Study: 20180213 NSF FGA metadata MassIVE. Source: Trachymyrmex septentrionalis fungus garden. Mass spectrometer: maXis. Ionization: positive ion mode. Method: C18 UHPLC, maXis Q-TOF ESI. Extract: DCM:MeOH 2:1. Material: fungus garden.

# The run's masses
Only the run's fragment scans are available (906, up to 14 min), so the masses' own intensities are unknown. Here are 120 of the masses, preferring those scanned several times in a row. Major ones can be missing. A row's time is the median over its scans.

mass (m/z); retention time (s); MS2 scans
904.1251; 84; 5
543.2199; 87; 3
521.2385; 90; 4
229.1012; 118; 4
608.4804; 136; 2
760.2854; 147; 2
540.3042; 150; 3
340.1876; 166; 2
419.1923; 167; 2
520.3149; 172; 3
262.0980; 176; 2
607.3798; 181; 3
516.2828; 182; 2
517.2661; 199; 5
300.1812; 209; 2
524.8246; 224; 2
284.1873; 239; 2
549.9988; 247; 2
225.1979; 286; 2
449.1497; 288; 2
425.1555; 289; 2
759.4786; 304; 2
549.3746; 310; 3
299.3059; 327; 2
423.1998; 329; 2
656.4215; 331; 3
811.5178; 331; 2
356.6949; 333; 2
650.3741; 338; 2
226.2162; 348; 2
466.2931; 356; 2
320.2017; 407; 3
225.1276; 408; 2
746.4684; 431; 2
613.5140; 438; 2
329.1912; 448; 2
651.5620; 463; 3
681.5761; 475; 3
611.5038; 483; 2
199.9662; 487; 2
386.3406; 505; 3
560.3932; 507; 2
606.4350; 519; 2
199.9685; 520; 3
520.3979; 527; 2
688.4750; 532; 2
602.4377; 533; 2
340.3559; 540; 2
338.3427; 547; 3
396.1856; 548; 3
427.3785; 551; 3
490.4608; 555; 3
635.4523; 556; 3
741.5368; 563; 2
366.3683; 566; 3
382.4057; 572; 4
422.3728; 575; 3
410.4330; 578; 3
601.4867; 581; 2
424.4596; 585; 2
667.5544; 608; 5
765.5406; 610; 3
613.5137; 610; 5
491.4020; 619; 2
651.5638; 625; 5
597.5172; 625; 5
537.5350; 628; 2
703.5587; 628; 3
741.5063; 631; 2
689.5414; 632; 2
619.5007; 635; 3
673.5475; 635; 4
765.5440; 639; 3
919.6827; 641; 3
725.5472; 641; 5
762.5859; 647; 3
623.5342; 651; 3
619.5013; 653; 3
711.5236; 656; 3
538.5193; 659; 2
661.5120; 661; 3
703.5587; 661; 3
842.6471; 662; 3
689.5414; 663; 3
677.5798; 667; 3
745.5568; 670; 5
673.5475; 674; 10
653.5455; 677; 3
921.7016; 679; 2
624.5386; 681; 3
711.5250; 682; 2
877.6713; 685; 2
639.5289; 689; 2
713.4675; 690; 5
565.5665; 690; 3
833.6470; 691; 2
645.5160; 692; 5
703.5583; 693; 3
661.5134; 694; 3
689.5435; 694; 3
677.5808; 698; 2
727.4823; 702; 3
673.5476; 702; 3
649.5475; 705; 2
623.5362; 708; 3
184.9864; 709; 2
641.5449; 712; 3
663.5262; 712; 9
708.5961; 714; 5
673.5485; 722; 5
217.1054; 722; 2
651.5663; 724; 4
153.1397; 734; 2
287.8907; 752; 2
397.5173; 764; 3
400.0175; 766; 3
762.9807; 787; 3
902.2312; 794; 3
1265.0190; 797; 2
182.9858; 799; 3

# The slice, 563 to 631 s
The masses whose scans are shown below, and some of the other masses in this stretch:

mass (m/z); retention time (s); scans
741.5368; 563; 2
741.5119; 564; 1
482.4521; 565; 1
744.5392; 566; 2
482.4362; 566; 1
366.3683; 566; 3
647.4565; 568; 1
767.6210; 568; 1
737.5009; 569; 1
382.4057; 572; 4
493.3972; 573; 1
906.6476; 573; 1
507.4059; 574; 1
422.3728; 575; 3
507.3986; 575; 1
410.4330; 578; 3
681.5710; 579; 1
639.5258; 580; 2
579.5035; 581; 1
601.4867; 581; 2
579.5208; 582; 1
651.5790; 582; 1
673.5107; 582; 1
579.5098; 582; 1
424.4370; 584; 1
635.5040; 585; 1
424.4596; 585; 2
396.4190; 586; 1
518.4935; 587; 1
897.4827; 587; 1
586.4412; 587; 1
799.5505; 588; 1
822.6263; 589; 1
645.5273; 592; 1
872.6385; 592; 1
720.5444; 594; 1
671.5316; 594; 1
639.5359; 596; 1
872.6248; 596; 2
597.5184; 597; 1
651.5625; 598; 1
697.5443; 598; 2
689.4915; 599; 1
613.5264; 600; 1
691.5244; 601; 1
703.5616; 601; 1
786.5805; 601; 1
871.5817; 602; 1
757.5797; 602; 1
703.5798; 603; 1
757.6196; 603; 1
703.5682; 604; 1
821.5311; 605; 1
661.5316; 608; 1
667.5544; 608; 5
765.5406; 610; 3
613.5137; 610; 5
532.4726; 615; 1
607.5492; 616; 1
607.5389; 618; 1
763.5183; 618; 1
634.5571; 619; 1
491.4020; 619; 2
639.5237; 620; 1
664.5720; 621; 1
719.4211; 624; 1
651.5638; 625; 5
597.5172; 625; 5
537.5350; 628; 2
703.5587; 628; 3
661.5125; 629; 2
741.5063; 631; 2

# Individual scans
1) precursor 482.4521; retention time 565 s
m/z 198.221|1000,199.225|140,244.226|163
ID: Ion formula C30H60NO3+; adduct and structure open. (p = 0.94).
Peaks: 198.221 C13H28N+; 244.226 C14H30NO2+

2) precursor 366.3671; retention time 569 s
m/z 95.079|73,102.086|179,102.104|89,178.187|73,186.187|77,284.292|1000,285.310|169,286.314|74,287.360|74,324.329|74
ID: By mass alone: 102.104 C4H12N3+. No confident formula. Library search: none.

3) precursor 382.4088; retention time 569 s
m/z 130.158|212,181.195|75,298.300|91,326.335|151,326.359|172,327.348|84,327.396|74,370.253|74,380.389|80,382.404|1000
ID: By mass alone: 130.158 C8H20N+. No confident formula. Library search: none.

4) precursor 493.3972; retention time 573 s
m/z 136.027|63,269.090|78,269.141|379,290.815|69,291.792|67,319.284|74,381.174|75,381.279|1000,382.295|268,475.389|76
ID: Formula candidates: C29H53N2O4+ 0.46. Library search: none.

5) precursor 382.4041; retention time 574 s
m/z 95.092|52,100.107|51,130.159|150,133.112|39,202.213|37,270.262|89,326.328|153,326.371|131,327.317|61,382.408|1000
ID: By mass alone: 130.159 C8H20N+. No confident formula. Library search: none.

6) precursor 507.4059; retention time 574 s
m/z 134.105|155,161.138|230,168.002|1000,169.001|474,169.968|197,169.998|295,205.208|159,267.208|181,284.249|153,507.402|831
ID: By mass alone: 161.138 C6H17N4O+. No confident formula. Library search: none.

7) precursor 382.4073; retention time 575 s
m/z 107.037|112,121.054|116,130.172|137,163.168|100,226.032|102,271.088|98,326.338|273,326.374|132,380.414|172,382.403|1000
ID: Tentative composition C25H52NO+. This scan alone may not settle the call.

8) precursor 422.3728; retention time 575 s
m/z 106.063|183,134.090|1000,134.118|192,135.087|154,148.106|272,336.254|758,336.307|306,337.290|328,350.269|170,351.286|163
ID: By mass alone: 134.118 C6H16NO2+. No confident formula. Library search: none.

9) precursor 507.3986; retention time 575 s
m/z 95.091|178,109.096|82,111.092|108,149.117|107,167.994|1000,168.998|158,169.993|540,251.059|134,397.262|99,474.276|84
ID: By mass alone: 149.117 C7H17O3+, 111.092 C6H11N2+. No confident formula. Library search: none.

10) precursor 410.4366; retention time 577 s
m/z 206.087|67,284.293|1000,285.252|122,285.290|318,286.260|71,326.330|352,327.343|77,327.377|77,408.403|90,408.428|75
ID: Tentative composition C27H56NO+. This scan alone may not settle the call. (p = 0.82).
Peaks: 284.293 C18H38NO+
Ranked candidates for C27H55NO [M+H]+: N-(7-methyloctyl)octadecanamide, CCCCCCCCCCCCCCCCCC(=O)NCCCCCCC(C)C, p=11%; N-nonyloctadecanamide, CCCCCCCCCCCCCCCCCC(=O)NCCCCCCCCC, p=10%; other, p=79%

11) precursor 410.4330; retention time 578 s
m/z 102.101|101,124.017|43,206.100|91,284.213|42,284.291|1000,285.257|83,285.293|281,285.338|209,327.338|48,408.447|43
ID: Ion formula C27H56NO+; adduct and structure open. This scan alone may not settle the call. Much of the strong signal is not assigned to this ion.

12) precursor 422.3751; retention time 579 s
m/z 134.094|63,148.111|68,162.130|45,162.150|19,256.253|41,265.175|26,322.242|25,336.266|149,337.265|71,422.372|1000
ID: By mass alone: 162.150 C8H20NO2+. No confident formula. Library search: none.

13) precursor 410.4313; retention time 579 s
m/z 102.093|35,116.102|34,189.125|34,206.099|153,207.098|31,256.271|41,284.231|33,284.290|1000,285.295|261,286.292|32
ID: Ion formula C27H56NO+; adduct and structure open. This scan alone may not settle the call. Much of the strong signal is not assigned to this ion.

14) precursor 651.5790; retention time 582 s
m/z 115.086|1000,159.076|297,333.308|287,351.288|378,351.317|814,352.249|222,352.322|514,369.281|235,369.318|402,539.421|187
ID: By mass alone: 115.086 C5H11N2O+. No confident formula. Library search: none.

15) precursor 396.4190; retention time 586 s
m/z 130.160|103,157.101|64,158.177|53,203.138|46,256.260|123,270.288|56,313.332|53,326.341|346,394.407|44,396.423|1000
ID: Tentatively amylamine-C21:0, CCCCCCCCCCCCCCCCCCCCC(=O)NCCCCC or a related isomer (C26H53NO, [M+H]+). (p = 0.57).
Peaks: 130.160 C8H20N+; 326.341 C21H44NO+ (loss of C5H10); 396.423 C26H54NO+ (precursor)
Ranked candidates for C26H53NO [M+H]+: amylamine-C21:0, CCCCCCCCCCCCCCCCCCCCC(=O)NCCCCC, p=13%; N-decylhexadecanamide, CCCCCCCCCCCCCCCC(=O)NCCCCCCCCCC, p=7%; N,N-dibutyloctadecanamide, CCCCCCCCCCCCCCCCCC(=O)N(CCCC)CCCC, p=6%; N,N-dipentylhexadecanamide, CCCCCCCCCCCCCCCC(=O)N(CCCCC)CCCCC, p=3%; other, p=71%

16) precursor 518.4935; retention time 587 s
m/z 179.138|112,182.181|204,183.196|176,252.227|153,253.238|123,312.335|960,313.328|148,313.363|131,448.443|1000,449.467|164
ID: Tentative composition C34H64NO2+. This scan alone may not settle the call. Much of the strong signal is not assigned to this ion.

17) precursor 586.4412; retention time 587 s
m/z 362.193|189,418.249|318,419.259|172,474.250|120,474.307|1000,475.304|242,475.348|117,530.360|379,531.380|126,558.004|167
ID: Tentative composition C36H61NO3P+. This scan alone may not settle the call. Much of the strong signal is not assigned to this ion.

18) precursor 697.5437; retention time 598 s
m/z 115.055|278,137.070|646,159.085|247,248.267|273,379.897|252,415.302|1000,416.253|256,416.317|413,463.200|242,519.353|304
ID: By mass alone: 115.055 C9H7+. No confident formula. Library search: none.

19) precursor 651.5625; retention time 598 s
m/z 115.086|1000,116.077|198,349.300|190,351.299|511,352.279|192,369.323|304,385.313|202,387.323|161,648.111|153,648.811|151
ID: By mass alone: 115.086 C5H11N2O+. No confident formula. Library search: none.

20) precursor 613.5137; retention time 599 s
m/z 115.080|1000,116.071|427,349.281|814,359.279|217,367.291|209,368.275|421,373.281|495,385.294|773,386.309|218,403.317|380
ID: By mass alone: 116.071 C5H10NO2+. No confident formula. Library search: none.

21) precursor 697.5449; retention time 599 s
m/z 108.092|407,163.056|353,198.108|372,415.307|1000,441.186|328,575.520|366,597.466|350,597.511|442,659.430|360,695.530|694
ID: No confident formula. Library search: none.

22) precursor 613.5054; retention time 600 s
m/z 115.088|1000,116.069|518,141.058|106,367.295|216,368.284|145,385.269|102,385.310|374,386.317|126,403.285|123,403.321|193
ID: By mass alone: 116.069 C5H10NO2+. No confident formula. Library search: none.

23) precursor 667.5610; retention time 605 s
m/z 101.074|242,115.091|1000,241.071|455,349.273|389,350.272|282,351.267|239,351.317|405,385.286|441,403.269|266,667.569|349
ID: No confident formula. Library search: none.

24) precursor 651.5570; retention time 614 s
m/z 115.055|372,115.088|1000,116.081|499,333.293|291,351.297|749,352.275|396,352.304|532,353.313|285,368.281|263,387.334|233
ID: By mass alone: 115.088 C5H11N2O+. No confident formula. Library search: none.

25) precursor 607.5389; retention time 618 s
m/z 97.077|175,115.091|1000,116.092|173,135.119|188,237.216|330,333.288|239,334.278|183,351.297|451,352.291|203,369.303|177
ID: Tentative composition C37H71N2O4+. Much of the strong signal is not assigned to this ion.

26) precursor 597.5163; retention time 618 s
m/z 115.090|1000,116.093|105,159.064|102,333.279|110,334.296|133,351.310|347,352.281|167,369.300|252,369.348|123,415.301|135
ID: No confident formula. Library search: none.

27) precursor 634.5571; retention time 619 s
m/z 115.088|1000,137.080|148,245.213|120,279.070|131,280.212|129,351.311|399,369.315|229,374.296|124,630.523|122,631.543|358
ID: By mass alone: 115.088 C5H11N2O+. No confident formula. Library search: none.

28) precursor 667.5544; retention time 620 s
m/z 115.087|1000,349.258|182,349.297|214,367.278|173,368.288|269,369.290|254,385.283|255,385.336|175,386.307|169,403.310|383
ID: By mass alone: 115.087 C5H11N2O+. No confident formula. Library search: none.

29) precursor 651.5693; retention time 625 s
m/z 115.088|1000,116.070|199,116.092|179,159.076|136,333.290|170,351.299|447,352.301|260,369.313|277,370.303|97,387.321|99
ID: By mass alone: 116.070 C5H10NO2+. No confident formula. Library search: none.

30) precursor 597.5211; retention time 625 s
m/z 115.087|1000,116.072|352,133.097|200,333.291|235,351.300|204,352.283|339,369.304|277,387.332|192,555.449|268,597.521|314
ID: Tentatively NAOrn 14:0/16:0, CCCCCCCCCCCCCC(=O)OC(CCCCCCCC)CCCCCCC(=O)NC(CCCN)C(=O)O or a related isomer (C35H68N2O5, [M+H]+). (p = 0.58). Likely class: Carboxylic acids and derivatives.
Peaks: 115.087 C5H11N2O+; 133.097 C5H13N2O2+; 351.300 C21H39N2O2+; 352.283 C21H38NO3+; 597.521 C35H69N2O5+ (precursor)

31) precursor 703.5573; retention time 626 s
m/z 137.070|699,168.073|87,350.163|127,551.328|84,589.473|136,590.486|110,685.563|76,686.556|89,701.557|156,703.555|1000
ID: Tentative composition C40H76N2NaO6+. Another ion of the same compound would help confirm this. (p = 0.54).
Peaks: 137.070 C7H9N2O+; 703.555 C40H76N2NaO6+ (precursor)

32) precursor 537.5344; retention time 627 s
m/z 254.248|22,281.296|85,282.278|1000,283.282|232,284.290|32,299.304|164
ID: Tentatively N-[2-(hexadecanoylamino)ethyl]hexadecanamide, CCCCCCCCCCCCCCCC(=O)NCCNC(=O)CCCCCCCCCCCCCCC or a related isomer (C34H68N2O2, [M+H]+). (p = 0.68). Likely class: Fatty Acyls.
Peaks: 281.296 C18H37N2+; 282.278 C18H36NO+; 299.304 C18H39N2O+

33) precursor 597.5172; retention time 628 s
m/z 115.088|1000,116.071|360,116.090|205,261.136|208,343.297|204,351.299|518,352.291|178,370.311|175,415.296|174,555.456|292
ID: Tentative composition C35H69N2O5+.

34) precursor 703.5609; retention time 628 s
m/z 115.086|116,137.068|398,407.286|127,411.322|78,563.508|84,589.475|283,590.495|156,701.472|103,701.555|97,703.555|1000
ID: Tentative composition C40H76N2NaO6+. Another ion of the same compound would help confirm this. (p = 0.59).
Peaks: 115.086 C5H11N2O+; 137.068 C5H10N2NaO+; 563.508 C33H68N2NaO3+; 589.475 C35H66NaO5+; 703.555 C40H76N2NaO6+ (precursor)

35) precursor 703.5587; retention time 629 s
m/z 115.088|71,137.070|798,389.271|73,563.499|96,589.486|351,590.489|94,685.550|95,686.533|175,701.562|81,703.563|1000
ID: Tentative composition C40H76N2NaO6+. Another ion of the same compound would help confirm this. (p = 0.68).
Peaks: 137.070 C7H9N2O+; 685.550 C40H74N2NaO5+ (loss of H2O); 686.533 C40H73NNaO6+ (loss of NH3); 703.563 C40H76N2NaO6+ (precursor)

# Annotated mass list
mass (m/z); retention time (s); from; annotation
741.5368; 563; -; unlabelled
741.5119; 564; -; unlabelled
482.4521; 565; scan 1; C30H60NO3+
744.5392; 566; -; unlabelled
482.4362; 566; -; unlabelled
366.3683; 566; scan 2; unlabelled
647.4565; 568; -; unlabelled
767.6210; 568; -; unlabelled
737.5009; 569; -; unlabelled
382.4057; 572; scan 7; tentatively C25H52NO+
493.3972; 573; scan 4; unlabelled
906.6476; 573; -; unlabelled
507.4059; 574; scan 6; unlabelled
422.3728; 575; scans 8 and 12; unlabelled
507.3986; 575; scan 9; unlabelled
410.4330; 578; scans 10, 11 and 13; tentatively C27H56NO+
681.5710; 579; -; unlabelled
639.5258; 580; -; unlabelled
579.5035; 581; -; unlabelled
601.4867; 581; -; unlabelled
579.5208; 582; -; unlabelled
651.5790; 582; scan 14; unlabelled
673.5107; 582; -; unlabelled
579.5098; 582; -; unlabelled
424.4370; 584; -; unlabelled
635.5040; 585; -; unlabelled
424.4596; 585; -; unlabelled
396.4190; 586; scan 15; tentatively amylamine-C21:0 or an isomer, C26H53NO [M+H]+
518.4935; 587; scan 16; tentatively C34H64NO2+ (the spectrum may be mixed)
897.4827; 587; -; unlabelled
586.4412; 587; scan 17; tentatively C36H61NO3P+ (the spectrum may be mixed)
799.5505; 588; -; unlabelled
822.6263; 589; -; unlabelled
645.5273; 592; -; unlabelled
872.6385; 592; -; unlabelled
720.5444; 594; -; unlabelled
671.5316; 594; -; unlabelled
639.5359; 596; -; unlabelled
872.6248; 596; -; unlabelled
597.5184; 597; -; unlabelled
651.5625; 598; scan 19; unlabelled
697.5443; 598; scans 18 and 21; unlabelled
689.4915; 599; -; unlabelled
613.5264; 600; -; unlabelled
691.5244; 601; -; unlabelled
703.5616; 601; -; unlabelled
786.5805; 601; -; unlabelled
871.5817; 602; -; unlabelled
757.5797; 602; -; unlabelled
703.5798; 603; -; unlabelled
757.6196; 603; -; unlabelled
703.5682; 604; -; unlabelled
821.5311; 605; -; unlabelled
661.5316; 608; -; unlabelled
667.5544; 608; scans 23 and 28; unlabelled
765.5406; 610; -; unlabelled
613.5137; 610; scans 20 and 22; unlabelled
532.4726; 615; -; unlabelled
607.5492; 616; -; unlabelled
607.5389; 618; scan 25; tentatively C37H71N2O4+ (the spectrum may be mixed)
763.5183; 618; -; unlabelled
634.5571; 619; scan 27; unlabelled
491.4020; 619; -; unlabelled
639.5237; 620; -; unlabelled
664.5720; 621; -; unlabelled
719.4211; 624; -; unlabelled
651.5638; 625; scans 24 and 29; unlabelled
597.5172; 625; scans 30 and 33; tentatively NAOrn 14:0/16:0 or an isomer, C35H68N2O5 [M+H]+
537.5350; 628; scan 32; tentatively N-[2-(hexadecanoylamino)ethyl]hexadecanamide or an isomer, C34H68N2O2 [M+H]+, usually a lab contaminant
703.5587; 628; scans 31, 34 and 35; tentatively C40H76N2NaO6+
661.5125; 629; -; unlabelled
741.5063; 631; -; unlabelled